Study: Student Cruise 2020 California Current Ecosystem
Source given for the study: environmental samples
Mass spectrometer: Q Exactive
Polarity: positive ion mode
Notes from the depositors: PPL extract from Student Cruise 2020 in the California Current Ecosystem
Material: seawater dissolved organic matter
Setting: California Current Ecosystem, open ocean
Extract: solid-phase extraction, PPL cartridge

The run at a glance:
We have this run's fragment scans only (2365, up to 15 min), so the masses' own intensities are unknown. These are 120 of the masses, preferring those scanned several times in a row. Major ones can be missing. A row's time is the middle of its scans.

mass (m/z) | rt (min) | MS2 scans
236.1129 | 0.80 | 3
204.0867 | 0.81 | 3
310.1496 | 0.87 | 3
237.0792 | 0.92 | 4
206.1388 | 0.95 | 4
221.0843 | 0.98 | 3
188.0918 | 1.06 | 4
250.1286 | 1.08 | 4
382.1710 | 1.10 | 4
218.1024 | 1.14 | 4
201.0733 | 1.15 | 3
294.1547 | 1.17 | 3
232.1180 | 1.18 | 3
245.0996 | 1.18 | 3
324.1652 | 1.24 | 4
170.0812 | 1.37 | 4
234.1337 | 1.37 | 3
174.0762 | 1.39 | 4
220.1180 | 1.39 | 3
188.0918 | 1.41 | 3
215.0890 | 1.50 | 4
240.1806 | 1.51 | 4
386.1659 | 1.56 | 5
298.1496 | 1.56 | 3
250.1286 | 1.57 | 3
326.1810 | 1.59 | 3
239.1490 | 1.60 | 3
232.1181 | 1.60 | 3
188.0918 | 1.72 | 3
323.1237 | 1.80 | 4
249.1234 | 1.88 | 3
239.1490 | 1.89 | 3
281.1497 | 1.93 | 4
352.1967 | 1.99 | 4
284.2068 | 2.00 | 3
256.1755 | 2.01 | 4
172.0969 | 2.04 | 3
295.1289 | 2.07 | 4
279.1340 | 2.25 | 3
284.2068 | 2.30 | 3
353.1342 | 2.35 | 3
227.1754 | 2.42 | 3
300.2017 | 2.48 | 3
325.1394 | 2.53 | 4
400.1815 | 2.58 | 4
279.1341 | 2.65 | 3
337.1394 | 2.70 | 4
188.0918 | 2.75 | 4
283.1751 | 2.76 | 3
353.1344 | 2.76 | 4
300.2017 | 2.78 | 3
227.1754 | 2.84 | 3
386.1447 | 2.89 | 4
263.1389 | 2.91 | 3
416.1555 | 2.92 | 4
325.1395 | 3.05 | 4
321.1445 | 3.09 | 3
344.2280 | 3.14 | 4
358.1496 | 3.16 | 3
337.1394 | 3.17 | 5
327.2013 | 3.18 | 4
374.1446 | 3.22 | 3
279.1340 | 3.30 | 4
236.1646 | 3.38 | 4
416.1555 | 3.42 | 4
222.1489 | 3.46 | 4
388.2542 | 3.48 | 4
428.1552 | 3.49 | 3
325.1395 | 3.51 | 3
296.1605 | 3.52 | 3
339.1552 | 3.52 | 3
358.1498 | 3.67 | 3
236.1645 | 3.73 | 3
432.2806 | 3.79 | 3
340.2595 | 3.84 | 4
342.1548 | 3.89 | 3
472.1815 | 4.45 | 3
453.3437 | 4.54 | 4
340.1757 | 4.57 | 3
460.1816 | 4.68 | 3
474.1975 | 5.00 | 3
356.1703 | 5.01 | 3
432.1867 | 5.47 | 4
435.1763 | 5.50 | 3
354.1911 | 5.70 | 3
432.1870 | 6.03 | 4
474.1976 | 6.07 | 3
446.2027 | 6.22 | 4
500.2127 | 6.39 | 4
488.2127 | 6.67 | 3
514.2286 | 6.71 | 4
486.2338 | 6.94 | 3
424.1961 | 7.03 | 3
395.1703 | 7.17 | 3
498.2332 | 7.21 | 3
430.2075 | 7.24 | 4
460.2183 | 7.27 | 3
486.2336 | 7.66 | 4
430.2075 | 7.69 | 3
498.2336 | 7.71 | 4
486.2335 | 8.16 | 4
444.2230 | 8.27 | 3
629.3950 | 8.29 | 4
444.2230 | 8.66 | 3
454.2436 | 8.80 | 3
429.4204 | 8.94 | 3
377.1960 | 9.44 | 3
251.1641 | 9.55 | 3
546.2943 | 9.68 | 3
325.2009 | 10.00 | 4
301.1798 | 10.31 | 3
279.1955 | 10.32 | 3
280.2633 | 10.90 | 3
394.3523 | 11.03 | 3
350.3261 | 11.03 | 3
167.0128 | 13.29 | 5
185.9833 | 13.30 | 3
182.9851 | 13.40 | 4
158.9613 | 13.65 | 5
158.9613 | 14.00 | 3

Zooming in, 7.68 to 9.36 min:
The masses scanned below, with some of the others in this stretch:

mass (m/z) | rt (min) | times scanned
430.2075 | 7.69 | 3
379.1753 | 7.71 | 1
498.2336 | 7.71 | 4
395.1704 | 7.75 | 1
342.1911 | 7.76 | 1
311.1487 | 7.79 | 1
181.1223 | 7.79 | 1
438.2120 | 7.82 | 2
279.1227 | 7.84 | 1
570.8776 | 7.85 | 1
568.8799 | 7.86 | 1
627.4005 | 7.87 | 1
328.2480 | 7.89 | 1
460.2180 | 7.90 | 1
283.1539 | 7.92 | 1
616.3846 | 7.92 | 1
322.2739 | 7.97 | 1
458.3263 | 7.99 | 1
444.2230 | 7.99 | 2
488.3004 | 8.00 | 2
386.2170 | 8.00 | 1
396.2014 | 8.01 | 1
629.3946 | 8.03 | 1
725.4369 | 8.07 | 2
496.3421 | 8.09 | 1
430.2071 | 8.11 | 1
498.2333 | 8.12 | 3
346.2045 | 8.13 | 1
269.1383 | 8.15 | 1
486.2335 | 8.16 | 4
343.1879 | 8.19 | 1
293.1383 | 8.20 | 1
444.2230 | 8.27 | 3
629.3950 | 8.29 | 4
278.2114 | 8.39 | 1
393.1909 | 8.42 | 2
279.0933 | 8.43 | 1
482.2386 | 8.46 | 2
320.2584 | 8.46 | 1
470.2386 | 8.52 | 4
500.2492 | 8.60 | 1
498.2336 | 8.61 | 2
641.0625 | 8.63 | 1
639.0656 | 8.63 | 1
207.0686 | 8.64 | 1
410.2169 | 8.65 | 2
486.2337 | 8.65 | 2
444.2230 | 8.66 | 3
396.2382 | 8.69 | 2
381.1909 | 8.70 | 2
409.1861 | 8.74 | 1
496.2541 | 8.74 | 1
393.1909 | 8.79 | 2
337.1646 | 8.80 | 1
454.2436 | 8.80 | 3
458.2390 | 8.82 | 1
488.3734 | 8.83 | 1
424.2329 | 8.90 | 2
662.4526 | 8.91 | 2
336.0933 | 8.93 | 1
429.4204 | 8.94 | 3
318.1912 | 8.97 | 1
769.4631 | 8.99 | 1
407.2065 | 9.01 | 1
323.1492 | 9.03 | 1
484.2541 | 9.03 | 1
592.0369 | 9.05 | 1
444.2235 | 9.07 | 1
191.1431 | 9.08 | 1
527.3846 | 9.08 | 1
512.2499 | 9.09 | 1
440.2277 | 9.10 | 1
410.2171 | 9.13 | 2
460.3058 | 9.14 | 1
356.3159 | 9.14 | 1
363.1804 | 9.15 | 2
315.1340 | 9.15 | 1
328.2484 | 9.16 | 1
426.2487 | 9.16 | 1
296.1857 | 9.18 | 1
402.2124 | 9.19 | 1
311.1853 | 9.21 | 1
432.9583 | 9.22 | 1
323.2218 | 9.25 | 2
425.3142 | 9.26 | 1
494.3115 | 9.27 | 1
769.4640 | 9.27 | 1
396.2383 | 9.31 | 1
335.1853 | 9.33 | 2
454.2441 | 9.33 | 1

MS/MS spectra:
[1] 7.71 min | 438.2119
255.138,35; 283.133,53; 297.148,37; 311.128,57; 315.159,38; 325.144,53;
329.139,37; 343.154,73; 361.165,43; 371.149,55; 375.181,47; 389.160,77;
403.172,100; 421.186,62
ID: Ion C22H32NO8+, likely [M+NH4]+ of C22H28O8; structure open.
Peak formulas, by exact mass: m/z 255.138 C17H19O2+ (C5H13NO6 lost); m/z 315.159 C19H23O4+ (C3H9NO4 lost); m/z 325.144 C20H21O4+; m/z 329.139 C19H21O5+; m/z 361.165 C20H25O6+ (C2H7NO2 lost); m/z 375.181 C21H27O6+ (CH5NO2 lost); m/z 421.186 C22H29O8+ (NH3 lost)

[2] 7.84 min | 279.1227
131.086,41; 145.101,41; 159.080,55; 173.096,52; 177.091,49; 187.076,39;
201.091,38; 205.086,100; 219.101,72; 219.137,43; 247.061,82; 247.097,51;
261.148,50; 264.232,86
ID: Ion formula C15H19O5+; adduct and structure open.
Peak formulas, by exact mass: m/z 131.086 C10H11+ (C5H8O5 lost); m/z 145.101 C11H13+ (C4H6O5 lost); m/z 159.080 C11H11O+ (C4H8O4 lost); m/z 173.096 C12H13O+ (C3H6O4 lost); m/z 177.091 C11H13O2+ (C4H6O3 lost); m/z 187.076 C12H11O2+ (C3H8O3 lost); m/z 201.091 C13H13O2+ (C2H6O3 lost); m/z 205.086 C12H13O3+ (C3H6O2 lost); m/z 247.097 C14H15O4+ (CH4O lost)

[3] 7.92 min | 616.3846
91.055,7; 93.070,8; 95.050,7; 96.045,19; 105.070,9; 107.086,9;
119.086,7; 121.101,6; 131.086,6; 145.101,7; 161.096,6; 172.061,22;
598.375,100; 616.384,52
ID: Ion formula C35H54NO8+; adduct and structure open.
Peak formulas, by exact mass: m/z 91.055 C7H7+; m/z 93.070 C7H9+; m/z 95.050 C6H7O+; m/z 96.045 C5H6NO+; m/z 105.070 C8H9+; m/z 107.086 C8H11+; m/z 119.086 C9H11+; m/z 121.101 C9H13+; m/z 131.086 C10H11+; m/z 145.101 C11H13+; m/z 161.096 C11H13O+; m/z 172.061 C7H10NO4+; m/z 598.375 C35H52NO7+ (H2O lost); m/z 616.384 C35H54NO8+ precursor

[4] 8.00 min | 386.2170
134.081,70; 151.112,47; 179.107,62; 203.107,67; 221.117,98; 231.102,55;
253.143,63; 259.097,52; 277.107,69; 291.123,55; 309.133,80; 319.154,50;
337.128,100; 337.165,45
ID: Best ion formula, uncertain: C19H32NO7+.
Peak formulas, by exact mass: m/z 134.081 C5H12NO3+; m/z 151.112 C10H15O+; m/z 179.107 C11H15O2+; m/z 203.107 C13H15O2+; m/z 221.117 C13H17O3+ (C6H15NO4 lost); m/z 253.143 C14H21O4+ (C5H11NO3 lost); m/z 291.123 C16H19O5+; m/z 309.133 C16H21O6+; m/z 319.154 C18H23O5+; m/z 337.165 C18H25O6+

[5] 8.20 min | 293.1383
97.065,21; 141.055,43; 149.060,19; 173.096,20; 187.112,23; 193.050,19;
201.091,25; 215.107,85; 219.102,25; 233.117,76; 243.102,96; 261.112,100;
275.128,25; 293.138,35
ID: Ion formula C16H21O5+; adduct and structure open.
Peak formulas, by exact mass: m/z 97.065 C6H9O+ (C10H12O4 lost); m/z 141.055 C7H9O3+ (C9H12O2 lost); m/z 149.060 C9H9O2+ (C7H12O3 lost); m/z 173.096 C12H13O+ (C4H8O4 lost); m/z 187.112 C13H15O+ (C3H6O4 lost); m/z 193.050 C10H9O4+ (C6H12O lost); m/z 201.091 C13H13O2+ (C3H8O3 lost); m/z 215.107 C14H15O2+ (C2H6O3 lost); m/z 219.102 C13H15O3+ (C3H6O2 lost); m/z 233.117 C14H17O3+ (C2H4O2 lost); m/z 243.102 C15H15O3+; m/z 261.112 C15H17O4+ (CH4O lost); m/z 275.128 C16H19O4+ (H2O lost); m/z 293.138 C16H21O5+ precursor

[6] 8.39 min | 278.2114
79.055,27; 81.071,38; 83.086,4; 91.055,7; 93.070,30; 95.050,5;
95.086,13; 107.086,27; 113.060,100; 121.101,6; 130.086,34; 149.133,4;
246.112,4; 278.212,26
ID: Ion formula C17H28NO2+; adduct and structure open.
Peak formulas, by exact mass: m/z 79.055 C6H7+ (C11H21NO2 lost); m/z 81.071 C6H9+ (C11H19NO2 lost); m/z 91.055 C7H7+ (C10H21NO2 lost); m/z 93.070 C7H9+ (C10H19NO2 lost); m/z 95.050 C6H7O+ (C11H21NO lost); m/z 95.086 C7H11+ (C10H17NO2 lost); m/z 107.086 C8H11+ (C9H17NO2 lost); m/z 113.060 C6H9O2+ (C11H19N lost); m/z 121.101 C9H13+ (C8H15NO2 lost); m/z 130.086 C6H12NO2+ (C11H16 lost); m/z 278.212 C17H28NO2+ precursor

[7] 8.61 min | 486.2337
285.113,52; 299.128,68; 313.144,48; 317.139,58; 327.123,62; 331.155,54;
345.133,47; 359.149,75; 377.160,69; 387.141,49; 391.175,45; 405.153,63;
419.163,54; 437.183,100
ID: Ion C23H36NO10+, likely [M+NH4]+ of C23H32O10; structure open.

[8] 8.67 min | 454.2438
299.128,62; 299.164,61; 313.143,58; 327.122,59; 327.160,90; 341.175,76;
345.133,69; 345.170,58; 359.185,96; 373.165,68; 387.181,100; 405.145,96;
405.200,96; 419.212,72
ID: Ion C23H36NO8+, likely [M+NH4]+ of C23H32O8; structure open.

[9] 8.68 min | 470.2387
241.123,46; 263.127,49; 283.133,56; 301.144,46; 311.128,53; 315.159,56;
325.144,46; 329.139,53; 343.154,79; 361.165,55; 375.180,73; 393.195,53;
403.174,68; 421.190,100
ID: Ion C23H36NO9+, likely [M+NH4]+ of C23H32O9; structure open.

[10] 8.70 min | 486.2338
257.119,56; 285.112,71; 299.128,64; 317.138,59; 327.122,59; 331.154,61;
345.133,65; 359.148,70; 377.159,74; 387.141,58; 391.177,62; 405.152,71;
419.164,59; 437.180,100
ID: Ion C23H36NO10+, likely [M+NH4]+ of C23H32O10; structure open.

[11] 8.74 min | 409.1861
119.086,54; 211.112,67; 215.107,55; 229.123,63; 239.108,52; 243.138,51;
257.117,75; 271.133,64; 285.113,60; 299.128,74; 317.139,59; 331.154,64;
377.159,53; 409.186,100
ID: Ion C21H29O8+, likely [M+H]+ of C21H28O8; structure open.
Peak formulas, by exact mass: m/z 119.086 C9H11+; m/z 211.112 C15H15O+ (C6H14O7 lost); m/z 215.107 C14H15O2+ (C7H14O6 lost); m/z 229.123 C15H17O2+ (C6H12O6 lost); m/z 243.138 C16H19O2+ (C5H10O6 lost); m/z 271.133 C17H19O3+ (C4H10O5 lost); m/z 299.128 C18H19O4+; m/z 317.139 C18H21O5+ (C3H8O3 lost); m/z 409.186 C21H29O8+ precursor

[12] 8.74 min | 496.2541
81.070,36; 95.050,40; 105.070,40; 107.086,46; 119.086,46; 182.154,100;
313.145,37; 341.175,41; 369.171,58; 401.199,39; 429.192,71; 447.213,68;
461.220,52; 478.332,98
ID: Ion formula C25H38NO9+; adduct and structure open.
Peak formulas, by exact mass: m/z 81.070 C6H9+; m/z 95.050 C6H7O+; m/z 105.070 C8H9+; m/z 107.086 C8H11+; m/z 119.086 C9H11+; m/z 182.154 C11H20NO+; m/z 369.171 C22H25O5+; m/z 429.192 C24H29O7+; m/z 461.220 C25H33O8+ (H2O + NH3 lost)

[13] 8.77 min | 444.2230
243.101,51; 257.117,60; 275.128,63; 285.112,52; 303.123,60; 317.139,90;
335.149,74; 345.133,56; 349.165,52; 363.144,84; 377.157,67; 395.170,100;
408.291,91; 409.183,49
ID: Ion C21H34NO9+, likely [M+NH4]+ of C21H30O9; structure open.

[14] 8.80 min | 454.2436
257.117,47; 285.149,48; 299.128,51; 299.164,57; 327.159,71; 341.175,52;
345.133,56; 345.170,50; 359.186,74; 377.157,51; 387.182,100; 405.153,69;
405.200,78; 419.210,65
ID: Ion C23H36NO8+, likely [M+NH4]+ of C23H32O8; structure open.

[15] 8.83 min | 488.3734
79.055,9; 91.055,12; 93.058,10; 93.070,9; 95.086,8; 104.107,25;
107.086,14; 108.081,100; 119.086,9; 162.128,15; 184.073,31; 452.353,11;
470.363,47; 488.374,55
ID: The ion is best explained as C30H50NO4+.
Peak formulas, by exact mass: m/z 79.055 C6H7+; m/z 91.055 C7H7+; m/z 93.070 C7H9+; m/z 95.086 C7H11+; m/z 104.107 C5H14NO+; m/z 107.086 C8H11+; m/z 108.081 C7H10N+; m/z 119.086 C9H11+; m/z 162.128 C11H16N+; m/z 452.353 C30H46NO2+ (2 H2O lost); m/z 470.363 C30H48NO3+ (H2O lost); m/z 488.374 C30H50NO4+ precursor

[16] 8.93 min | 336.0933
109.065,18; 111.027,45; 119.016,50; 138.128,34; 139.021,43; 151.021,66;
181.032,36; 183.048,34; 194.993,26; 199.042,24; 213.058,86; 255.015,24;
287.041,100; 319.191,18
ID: Best ion formula, uncertain: C13H22NO5S2+.
Peak formulas, by exact mass: m/z 109.065 C7H9O+; m/z 111.027 C6H7S+; m/z 119.016 C4H7O2S+; m/z 138.128 C9H16N+ (C4H6O5S2 lost); m/z 139.021 C7H7OS+ (C6H15NO4S lost); m/z 151.021 C8H7OS+; m/z 181.032 C9H9O2S+; m/z 183.048 C9H11O2S+ (C4H11NO3S lost); m/z 199.042 C9H11O3S+ (C4H11NO2S lost); m/z 213.058 C10H13O3S+ (C3H9NO2S lost); m/z 255.015 C11H11O3S2+; m/z 287.041 C12H15O4S2+

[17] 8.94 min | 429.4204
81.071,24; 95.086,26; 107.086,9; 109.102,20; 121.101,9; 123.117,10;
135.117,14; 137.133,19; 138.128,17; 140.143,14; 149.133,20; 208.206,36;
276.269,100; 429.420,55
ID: [M+H]+ of C29H52N2; a weak lead is CC(C)=CCNCCCCN(CC=C(C)C)CC1C(C)=CCC2C(C)(C)CCCC12C or something close to it.
Ranked candidates for C29H52N2 [M+H]+: CC(C)=CCNCCCCN(CC=C(C)C)CC1C(C)=CCC2C(C)(C)CCCC12C 0.19; CC(C)=CCCC(C)=CCCC(C)=CCNCCCCNCC=C(C)CCC=C(C)C (in silico) 0.10; something else 0.71
Peak formulas, by exact mass: m/z 81.071 C6H9+; m/z 95.086 C7H11+; m/z 107.086 C8H11+; m/z 109.102 C8H13+; m/z 121.101 C9H13+; m/z 123.117 C9H15+; m/z 135.117 C10H15+; m/z 137.133 C10H17+; m/z 138.128 C9H16N+; m/z 140.143 C9H18N+; m/z 149.133 C11H17+; m/z 208.206 C14H26N+; m/z 276.269 C19H34N+ (C10H19N lost); m/z 429.420 C29H53N2+ precursor

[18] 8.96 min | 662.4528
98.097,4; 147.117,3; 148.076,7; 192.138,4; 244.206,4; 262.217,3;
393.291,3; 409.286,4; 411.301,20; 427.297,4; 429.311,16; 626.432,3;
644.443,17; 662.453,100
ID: Best ion formula, uncertain: C40H60N3O5+.
Peak formulas, by exact mass: m/z 98.097 C6H12N+; m/z 147.117 C11H15+; m/z 148.076 C9H10NO+; m/z 192.138 C12H18NO+; m/z 244.206 C17H26N+; m/z 262.217 C17H28NO+; m/z 393.291 C26H37N2O+; m/z 409.286 C26H37N2O2+; m/z 411.301 C26H39N2O2+; m/z 427.297 C26H39N2O3+; m/z 429.311 C26H41N2O3+; m/z 644.443 C40H58N3O4+ (H2O lost); m/z 662.453 C40H60N3O5+ precursor

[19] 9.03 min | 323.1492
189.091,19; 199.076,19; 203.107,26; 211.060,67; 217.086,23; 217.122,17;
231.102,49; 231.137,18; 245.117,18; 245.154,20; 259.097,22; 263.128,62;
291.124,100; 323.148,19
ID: Ion C17H23O6+, likely [M+H]+ of C17H22O6; structure open.
Peak formulas, by exact mass: m/z 189.091 C12H13O2+ (C5H10O4 lost); m/z 203.107 C13H15O2+ (C4H8O4 lost); m/z 211.060 C10H11O5+ (C7H12O lost); m/z 217.086 C13H13O3+ (C4H10O3 lost); m/z 217.122 C14H17O2+ (C3H6O4 lost); m/z 231.102 C14H15O3+ (C3H8O3 lost); m/z 245.117 C15H17O3+ (C2H6O3 lost); m/z 245.154 C16H21O2+ (CH2O4 lost); m/z 259.097 C15H15O4+; m/z 263.128 C15H19O4+ (C2H4O2 lost); m/z 291.124 C16H19O5+ (CH4O lost); m/z 323.148 C17H23O6+ precursor

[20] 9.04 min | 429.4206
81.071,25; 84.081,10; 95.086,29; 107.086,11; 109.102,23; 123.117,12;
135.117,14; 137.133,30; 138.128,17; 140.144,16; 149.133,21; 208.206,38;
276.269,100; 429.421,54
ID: [M+H]+ of C29H52N2; a weak lead is CC(C)=CCNCCCCN(CC=C(C)C)CC1C(C)=CCC2C(C)(C)CCCC12C or something close to it.
Ranked candidates for C29H52N2 [M+H]+: CC(C)=CCNCCCCN(CC=C(C)C)CC1C(C)=CCC2C(C)(C)CCCC12C 0.19; CC(C)=CCCC(C)=CCCC(C)=CCNCCCCNCC=C(C)CCC=C(C)C (in silico) 0.10; something else 0.71
Peak formulas, by exact mass: m/z 81.071 C6H9+; m/z 84.081 C5H10N+; m/z 95.086 C7H11+; m/z 107.086 C8H11+; m/z 109.102 C8H13+; m/z 123.117 C9H15+; m/z 135.117 C10H15+; m/z 137.133 C10H17+; m/z 138.128 C9H16N+; m/z 140.144 C9H18N+; m/z 149.133 C11H17+; m/z 208.206 C14H26N+; m/z 276.269 C19H34N+ (C10H19N lost); m/z 429.421 C29H53N2+ precursor

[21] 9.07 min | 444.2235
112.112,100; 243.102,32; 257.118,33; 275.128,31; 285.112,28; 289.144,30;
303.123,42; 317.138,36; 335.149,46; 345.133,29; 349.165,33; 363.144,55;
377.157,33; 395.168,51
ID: Reads as calcium adduct ion (CaC18H39NO7Na+).

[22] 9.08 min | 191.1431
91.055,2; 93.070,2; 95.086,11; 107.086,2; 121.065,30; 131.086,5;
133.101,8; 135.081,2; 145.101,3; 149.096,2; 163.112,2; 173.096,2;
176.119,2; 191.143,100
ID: Ion formula C13H19O+; adduct and structure open.
Peak formulas, by exact mass: m/z 91.055 C7H7+ (C6H12O lost); m/z 93.070 C7H9+ (C6H10O lost); m/z 95.086 C7H11+ (C6H8O lost); m/z 107.086 C8H11+ (C5H8O lost); m/z 121.065 C8H9O+ (C5H10 lost); m/z 131.086 C10H11+ (C3H8O lost); m/z 133.101 C10H13+ (C3H6O lost); m/z 135.081 C9H11O+ (C4H8 lost); m/z 145.101 C11H13+ (C2H6O lost); m/z 149.096 C10H13O+ (C3H6 lost); m/z 163.112 C11H15O+ (C2H4 lost); m/z 191.143 C13H19O+ precursor

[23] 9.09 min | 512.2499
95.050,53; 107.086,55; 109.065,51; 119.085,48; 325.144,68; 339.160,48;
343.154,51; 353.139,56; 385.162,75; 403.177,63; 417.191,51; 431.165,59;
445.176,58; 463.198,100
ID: Ion formula C25H38NO10+; adduct and structure open.
Peak formulas, by exact mass: m/z 95.050 C6H7O+; m/z 107.086 C8H11+; m/z 109.065 C7H9O+; m/z 119.085 C9H11+; m/z 403.177 C22H27O7+; m/z 463.198 C24H31O9+

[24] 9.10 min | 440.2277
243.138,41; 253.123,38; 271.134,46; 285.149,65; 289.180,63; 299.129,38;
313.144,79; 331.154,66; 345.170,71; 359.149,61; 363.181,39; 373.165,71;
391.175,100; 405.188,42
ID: Ion C22H34NO8+, likely [M+NH4]+ of C22H30O8; structure open.
Peak formulas, by exact mass: m/z 243.138 C16H19O2+ (C6H15NO6 lost); m/z 289.180 C18H25O3+ (C4H9NO5 lost); m/z 313.144 C19H21O4+; m/z 331.154 C19H23O5+; m/z 345.170 C20H25O5+; m/z 359.149 C20H23O6+; m/z 363.181 C20H27O6+ (C2H7NO2 lost); m/z 373.165 C21H25O6+

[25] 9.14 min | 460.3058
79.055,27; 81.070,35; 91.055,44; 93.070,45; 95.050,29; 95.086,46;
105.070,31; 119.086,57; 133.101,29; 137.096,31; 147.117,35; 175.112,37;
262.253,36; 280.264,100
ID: Ion formula C27H42NO5+; adduct and structure open.
Peak formulas, by exact mass: m/z 79.055 C6H7+; m/z 81.070 C6H9+; m/z 91.055 C7H7+; m/z 93.070 C7H9+; m/z 95.050 C6H7O+; m/z 95.086 C7H11+; m/z 105.070 C8H9+; m/z 119.086 C9H11+; m/z 133.101 C10H13+; m/z 137.096 C9H13O+; m/z 147.117 C11H15+; m/z 175.112 C12H15O+; m/z 262.253 C18H32N+ (C9H10O5 lost); m/z 280.264 C18H34NO+ (C9H8O4 lost)

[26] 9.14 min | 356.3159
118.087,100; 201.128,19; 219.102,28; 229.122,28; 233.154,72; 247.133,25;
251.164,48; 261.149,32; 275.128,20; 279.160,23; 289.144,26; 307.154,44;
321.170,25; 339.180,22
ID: Ion C21H42NO3+, likely [M+H]+ of C21H41NO3; structure open. Much of the strong signal is not assigned to this ion.

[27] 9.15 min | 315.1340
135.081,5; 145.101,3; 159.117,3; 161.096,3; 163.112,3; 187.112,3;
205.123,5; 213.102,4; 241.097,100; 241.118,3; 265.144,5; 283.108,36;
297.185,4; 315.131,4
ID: Ion C17H19N2O4+, likely [M+H]+ of C17H18N2O4; structure open.
Peak formulas, by exact mass: m/z 135.081 C9H11O+ (C8H8N2O3 lost); m/z 205.123 C13H17O2+ (C4H2N2O2 lost); m/z 213.102 C13H13N2O+ (C4H6O3 lost); m/z 241.097 C14H13N2O2+ (C3H6O2 lost); m/z 283.108 C16H15N2O3+ (CH4O lost)

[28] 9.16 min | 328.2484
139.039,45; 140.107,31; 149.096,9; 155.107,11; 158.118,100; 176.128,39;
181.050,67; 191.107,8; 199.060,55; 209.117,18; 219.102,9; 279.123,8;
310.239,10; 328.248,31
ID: Likely CC(C)CC1NC(=O)CCCCCCCC(C)OC(=O)CC1O or a close isomer (C18H33NO4, [M+H]+).
Peak formulas, by exact mass: m/z 139.039 C7H7O3+; m/z 140.107 C8H14NO+ (C10H20O3 lost); m/z 149.096 C10H13O+; m/z 155.107 C9H15O2+ (C9H19NO2 lost); m/z 158.118 C8H16NO2+ (C10H18O2 lost); m/z 176.128 C8H18NO3+ (C10H16O lost); m/z 310.239 C18H32NO3+ (H2O lost); m/z 328.248 C18H34NO4+ precursor

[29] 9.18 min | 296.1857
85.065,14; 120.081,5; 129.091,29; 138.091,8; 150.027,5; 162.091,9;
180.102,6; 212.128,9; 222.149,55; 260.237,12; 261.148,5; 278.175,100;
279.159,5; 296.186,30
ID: Ion formula C16H26NO4+; adduct and structure open.
Peak formulas, by exact mass: m/z 85.065 C5H9O+; m/z 120.081 C8H10N+ (C8H16O4 lost); m/z 129.091 C7H13O2+ (C9H13NO2 lost); m/z 138.091 C8H12NO+ (C8H14O3 lost); m/z 180.102 C10H14NO2+ (C6H12O2 lost); m/z 212.128 C11H18NO3+ (C5H8O lost); m/z 222.149 C13H20NO2+ (C3H6O2 lost); m/z 261.148 C16H21O3+ (H2O + NH3 lost); m/z 278.175 C16H24NO3+ (H2O lost); m/z 296.186 C16H26NO4+ precursor

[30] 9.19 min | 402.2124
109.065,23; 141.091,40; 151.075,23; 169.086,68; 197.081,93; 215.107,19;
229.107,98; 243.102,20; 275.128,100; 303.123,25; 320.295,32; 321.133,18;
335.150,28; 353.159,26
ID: Ion C19H32NO8+, likely [M+NH4]+ of C19H28O8; structure open.
Peak formulas, by exact mass: m/z 109.065 C7H9O+; m/z 141.091 C8H13O2+; m/z 151.075 C9H11O2+; m/z 169.086 C9H13O3+; m/z 197.081 C10H13O4+; m/z 215.107 C14H15O2+; m/z 275.128 C16H19O4+; m/z 303.123 C17H19O5+; m/z 335.150 C18H23O6+

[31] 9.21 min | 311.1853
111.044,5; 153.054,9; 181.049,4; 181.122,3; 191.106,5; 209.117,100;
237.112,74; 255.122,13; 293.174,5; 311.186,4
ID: Ion C17H27O5+, likely [M+H]+ of C17H26O5; structure open.
Peak formulas, by exact mass: m/z 111.044 C6H7O2+; m/z 153.054 C8H9O3+ (C9H18O2 lost); m/z 181.049 C9H9O4+ (C8H18O lost); m/z 191.106 C12H15O2+ (C5H12O3 lost); m/z 209.117 C12H17O3+ (C5H10O2 lost); m/z 311.186 C17H27O5+ precursor

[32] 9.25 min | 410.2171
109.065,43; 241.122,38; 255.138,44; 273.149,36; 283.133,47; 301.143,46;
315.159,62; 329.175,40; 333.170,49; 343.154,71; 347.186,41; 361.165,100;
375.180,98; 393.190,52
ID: Ion C21H32NO7+, likely [M+NH4]+ of C21H28O7; structure open.
Peak formulas, by exact mass: m/z 109.065 C7H9O+; m/z 273.149 C17H21O3+ (C4H11NO4 lost); m/z 283.133 C18H19O3+; m/z 301.143 C18H21O4+; m/z 315.159 C19H23O4+; m/z 329.175 C20H25O4+; m/z 333.170 C19H25O5+ (C2H7NO2 lost); m/z 347.186 C20H27O5+ (CH5NO2 lost)

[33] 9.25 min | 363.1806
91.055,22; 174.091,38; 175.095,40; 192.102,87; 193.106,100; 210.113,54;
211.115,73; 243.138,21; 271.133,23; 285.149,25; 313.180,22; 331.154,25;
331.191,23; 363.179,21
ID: Ion C20H27O6+, likely [M+H]+ of C20H26O6; structure open.
Peak formulas, by exact mass: m/z 91.055 C7H7+; m/z 243.138 C16H19O2+ (C4H8O4 lost); m/z 271.133 C17H19O3+ (C3H8O3 lost); m/z 285.149 C18H21O3+ (C2H6O3 lost); m/z 363.179 C20H27O6+ precursor

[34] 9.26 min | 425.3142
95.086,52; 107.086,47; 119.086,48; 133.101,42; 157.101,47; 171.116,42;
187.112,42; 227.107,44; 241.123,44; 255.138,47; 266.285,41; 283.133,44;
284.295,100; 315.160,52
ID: Ion C20H46N2O5P+, likely [M+H]+ of C20H45N2O5P; structure open. A better scan would help confirm this.
Peak formulas, by exact mass: m/z 95.086 C7H11+; m/z 107.086 C8H11+; m/z 119.086 C9H11+; m/z 133.101 C10H13+; m/z 157.101 C12H13+; m/z 171.116 C13H15+; m/z 187.112 C13H15O+; m/z 266.285 C18H36N+

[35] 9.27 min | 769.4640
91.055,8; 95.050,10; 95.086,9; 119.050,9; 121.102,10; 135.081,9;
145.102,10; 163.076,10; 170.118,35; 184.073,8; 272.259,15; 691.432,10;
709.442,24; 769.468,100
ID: Fragments with one fitting formula: 170.118 C9H16NO2+, 145.102 C11H13+, 135.081 C9H11O+, 121.102 C9H13+, 95.086 C7H11+, 95.050 C6H7O+, 91.055 C7H7+. Commonly read as 91.055 (benzyl or tropylium), though other structures fit.

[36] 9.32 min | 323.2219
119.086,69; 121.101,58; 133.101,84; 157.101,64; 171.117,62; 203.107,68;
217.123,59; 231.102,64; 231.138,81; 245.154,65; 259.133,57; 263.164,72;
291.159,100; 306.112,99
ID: Ion formula C19H31O4+; adduct and structure open.
Peak formulas, by exact mass: m/z 119.086 C9H11+; m/z 121.101 C9H13+; m/z 133.101 C10H13+ (C9H18O4 lost); m/z 157.101 C12H13+; m/z 171.117 C13H15+; m/z 245.154 C16H21O2+; m/z 263.164 C16H23O3+ (C3H8O lost)

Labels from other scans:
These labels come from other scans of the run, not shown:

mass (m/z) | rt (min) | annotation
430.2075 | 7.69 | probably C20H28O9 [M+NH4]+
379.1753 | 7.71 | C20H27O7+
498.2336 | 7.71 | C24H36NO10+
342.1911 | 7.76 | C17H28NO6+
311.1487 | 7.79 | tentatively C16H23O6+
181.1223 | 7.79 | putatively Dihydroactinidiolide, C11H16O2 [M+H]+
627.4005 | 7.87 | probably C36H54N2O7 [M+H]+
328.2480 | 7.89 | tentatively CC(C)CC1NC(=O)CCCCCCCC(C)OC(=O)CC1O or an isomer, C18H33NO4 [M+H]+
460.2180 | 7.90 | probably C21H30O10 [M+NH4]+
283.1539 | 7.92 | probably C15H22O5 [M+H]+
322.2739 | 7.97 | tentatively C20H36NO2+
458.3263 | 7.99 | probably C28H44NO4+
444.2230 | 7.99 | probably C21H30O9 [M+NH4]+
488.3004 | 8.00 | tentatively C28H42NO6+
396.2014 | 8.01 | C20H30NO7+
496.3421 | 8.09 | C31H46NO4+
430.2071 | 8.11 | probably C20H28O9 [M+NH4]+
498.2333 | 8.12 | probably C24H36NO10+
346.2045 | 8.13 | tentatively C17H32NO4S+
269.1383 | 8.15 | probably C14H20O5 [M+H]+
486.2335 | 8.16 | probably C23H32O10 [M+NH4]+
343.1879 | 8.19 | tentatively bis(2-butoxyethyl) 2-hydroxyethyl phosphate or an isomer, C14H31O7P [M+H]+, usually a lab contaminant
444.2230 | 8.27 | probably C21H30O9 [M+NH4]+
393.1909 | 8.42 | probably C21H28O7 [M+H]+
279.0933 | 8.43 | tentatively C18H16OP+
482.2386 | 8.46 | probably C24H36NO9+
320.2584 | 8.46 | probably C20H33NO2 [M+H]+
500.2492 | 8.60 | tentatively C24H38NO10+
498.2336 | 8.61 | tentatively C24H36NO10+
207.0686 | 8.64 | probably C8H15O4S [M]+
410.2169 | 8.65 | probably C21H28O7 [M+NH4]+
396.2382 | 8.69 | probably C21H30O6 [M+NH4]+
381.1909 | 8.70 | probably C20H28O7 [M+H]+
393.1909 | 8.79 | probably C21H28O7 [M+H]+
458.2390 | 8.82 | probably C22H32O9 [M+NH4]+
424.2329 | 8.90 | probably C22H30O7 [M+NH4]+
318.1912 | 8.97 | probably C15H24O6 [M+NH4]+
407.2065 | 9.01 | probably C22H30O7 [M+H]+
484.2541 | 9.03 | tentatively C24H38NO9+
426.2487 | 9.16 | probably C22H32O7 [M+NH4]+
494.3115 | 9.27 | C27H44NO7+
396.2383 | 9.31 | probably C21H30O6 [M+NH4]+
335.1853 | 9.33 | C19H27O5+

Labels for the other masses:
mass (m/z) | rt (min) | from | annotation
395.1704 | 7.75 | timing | probably [M+H-H2O]+ of the molecule that gives 430.2075 (C20H28O9)
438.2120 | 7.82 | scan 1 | probably C22H28O8 [M+NH4]+
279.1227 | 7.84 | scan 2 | C15H19O5+
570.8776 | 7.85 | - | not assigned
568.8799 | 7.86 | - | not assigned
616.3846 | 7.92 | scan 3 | C35H54NO8+
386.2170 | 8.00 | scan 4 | tentatively C19H32NO7+
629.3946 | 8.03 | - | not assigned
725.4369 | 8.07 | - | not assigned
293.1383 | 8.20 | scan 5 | C16H21O5+
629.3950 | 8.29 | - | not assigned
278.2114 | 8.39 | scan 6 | C17H28NO2+
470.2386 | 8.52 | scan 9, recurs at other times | probably C23H32O9 [M+NH4]+ (perhaps background, or a peak's tail)
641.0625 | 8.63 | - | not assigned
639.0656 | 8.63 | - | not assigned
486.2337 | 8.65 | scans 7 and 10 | probably C23H32O10 [M+NH4]+
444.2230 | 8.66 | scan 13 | probably C21H30O9 [M+NH4]+
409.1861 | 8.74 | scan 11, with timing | probably [M+H-H2O]+ of the molecule that gives 444.2230 (C21H30O9)
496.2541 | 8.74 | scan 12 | C25H38NO9+
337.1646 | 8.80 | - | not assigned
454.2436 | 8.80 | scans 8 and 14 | probably C23H32O8 [M+NH4]+
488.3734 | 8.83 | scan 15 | C30H50NO4+
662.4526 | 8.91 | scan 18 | tentatively C40H60N3O5+
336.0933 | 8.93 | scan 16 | tentatively C13H22NO5S2+
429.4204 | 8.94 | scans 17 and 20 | tentatively CC(C)=CCNCCCCN(CC=C(C)C)CC1C(C)=CCC2C(C)(C)CCCC12C or an isomer, C29H52N2 [M+H]+
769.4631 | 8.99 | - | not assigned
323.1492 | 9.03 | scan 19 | probably C17H22O6 [M+H]+
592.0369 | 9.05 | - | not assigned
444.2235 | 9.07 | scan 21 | probably a calcium adduct ion
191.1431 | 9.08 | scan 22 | C13H19O+
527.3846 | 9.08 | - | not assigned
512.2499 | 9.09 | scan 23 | C25H38NO10+
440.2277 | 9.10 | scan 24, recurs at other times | probably C22H30O8 [M+NH4]+ (perhaps background, or a peak's tail)
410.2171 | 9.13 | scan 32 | probably C21H28O7 [M+NH4]+
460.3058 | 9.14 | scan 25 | C27H42NO5+
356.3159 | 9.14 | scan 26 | probably C21H41NO3 [M+H]+ (the spectrum may be mixed)
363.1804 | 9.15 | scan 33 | probably C20H26O6 [M+H]+
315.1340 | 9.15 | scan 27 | probably C17H18N2O4 [M+H]+
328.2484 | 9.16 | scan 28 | likely CC(C)CC1NC(=O)CCCCCCCC(C)OC(=O)CC1O or an isomer, C18H33NO4 [M+H]+
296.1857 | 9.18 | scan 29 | C16H26NO4+
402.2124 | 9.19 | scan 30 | probably C19H28O8 [M+NH4]+
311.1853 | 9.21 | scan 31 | probably C17H26O5 [M+H]+
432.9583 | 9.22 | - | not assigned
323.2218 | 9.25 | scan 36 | C19H31O4+
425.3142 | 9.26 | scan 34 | probably C20H45N2O5P [M+H]+
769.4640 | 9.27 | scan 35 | not assigned
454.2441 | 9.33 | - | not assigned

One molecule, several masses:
- At 7.69 min, 2 masses probably come from one molecule, C20H28O9: 430.2075 [M+NH4]+ and 395.1704 [M+H-H2O]+.
- At 8.66 min, 2 masses probably come from one molecule, C21H30O9: 444.2230 [M+NH4]+ and 409.1861 [M+H-H2O]+.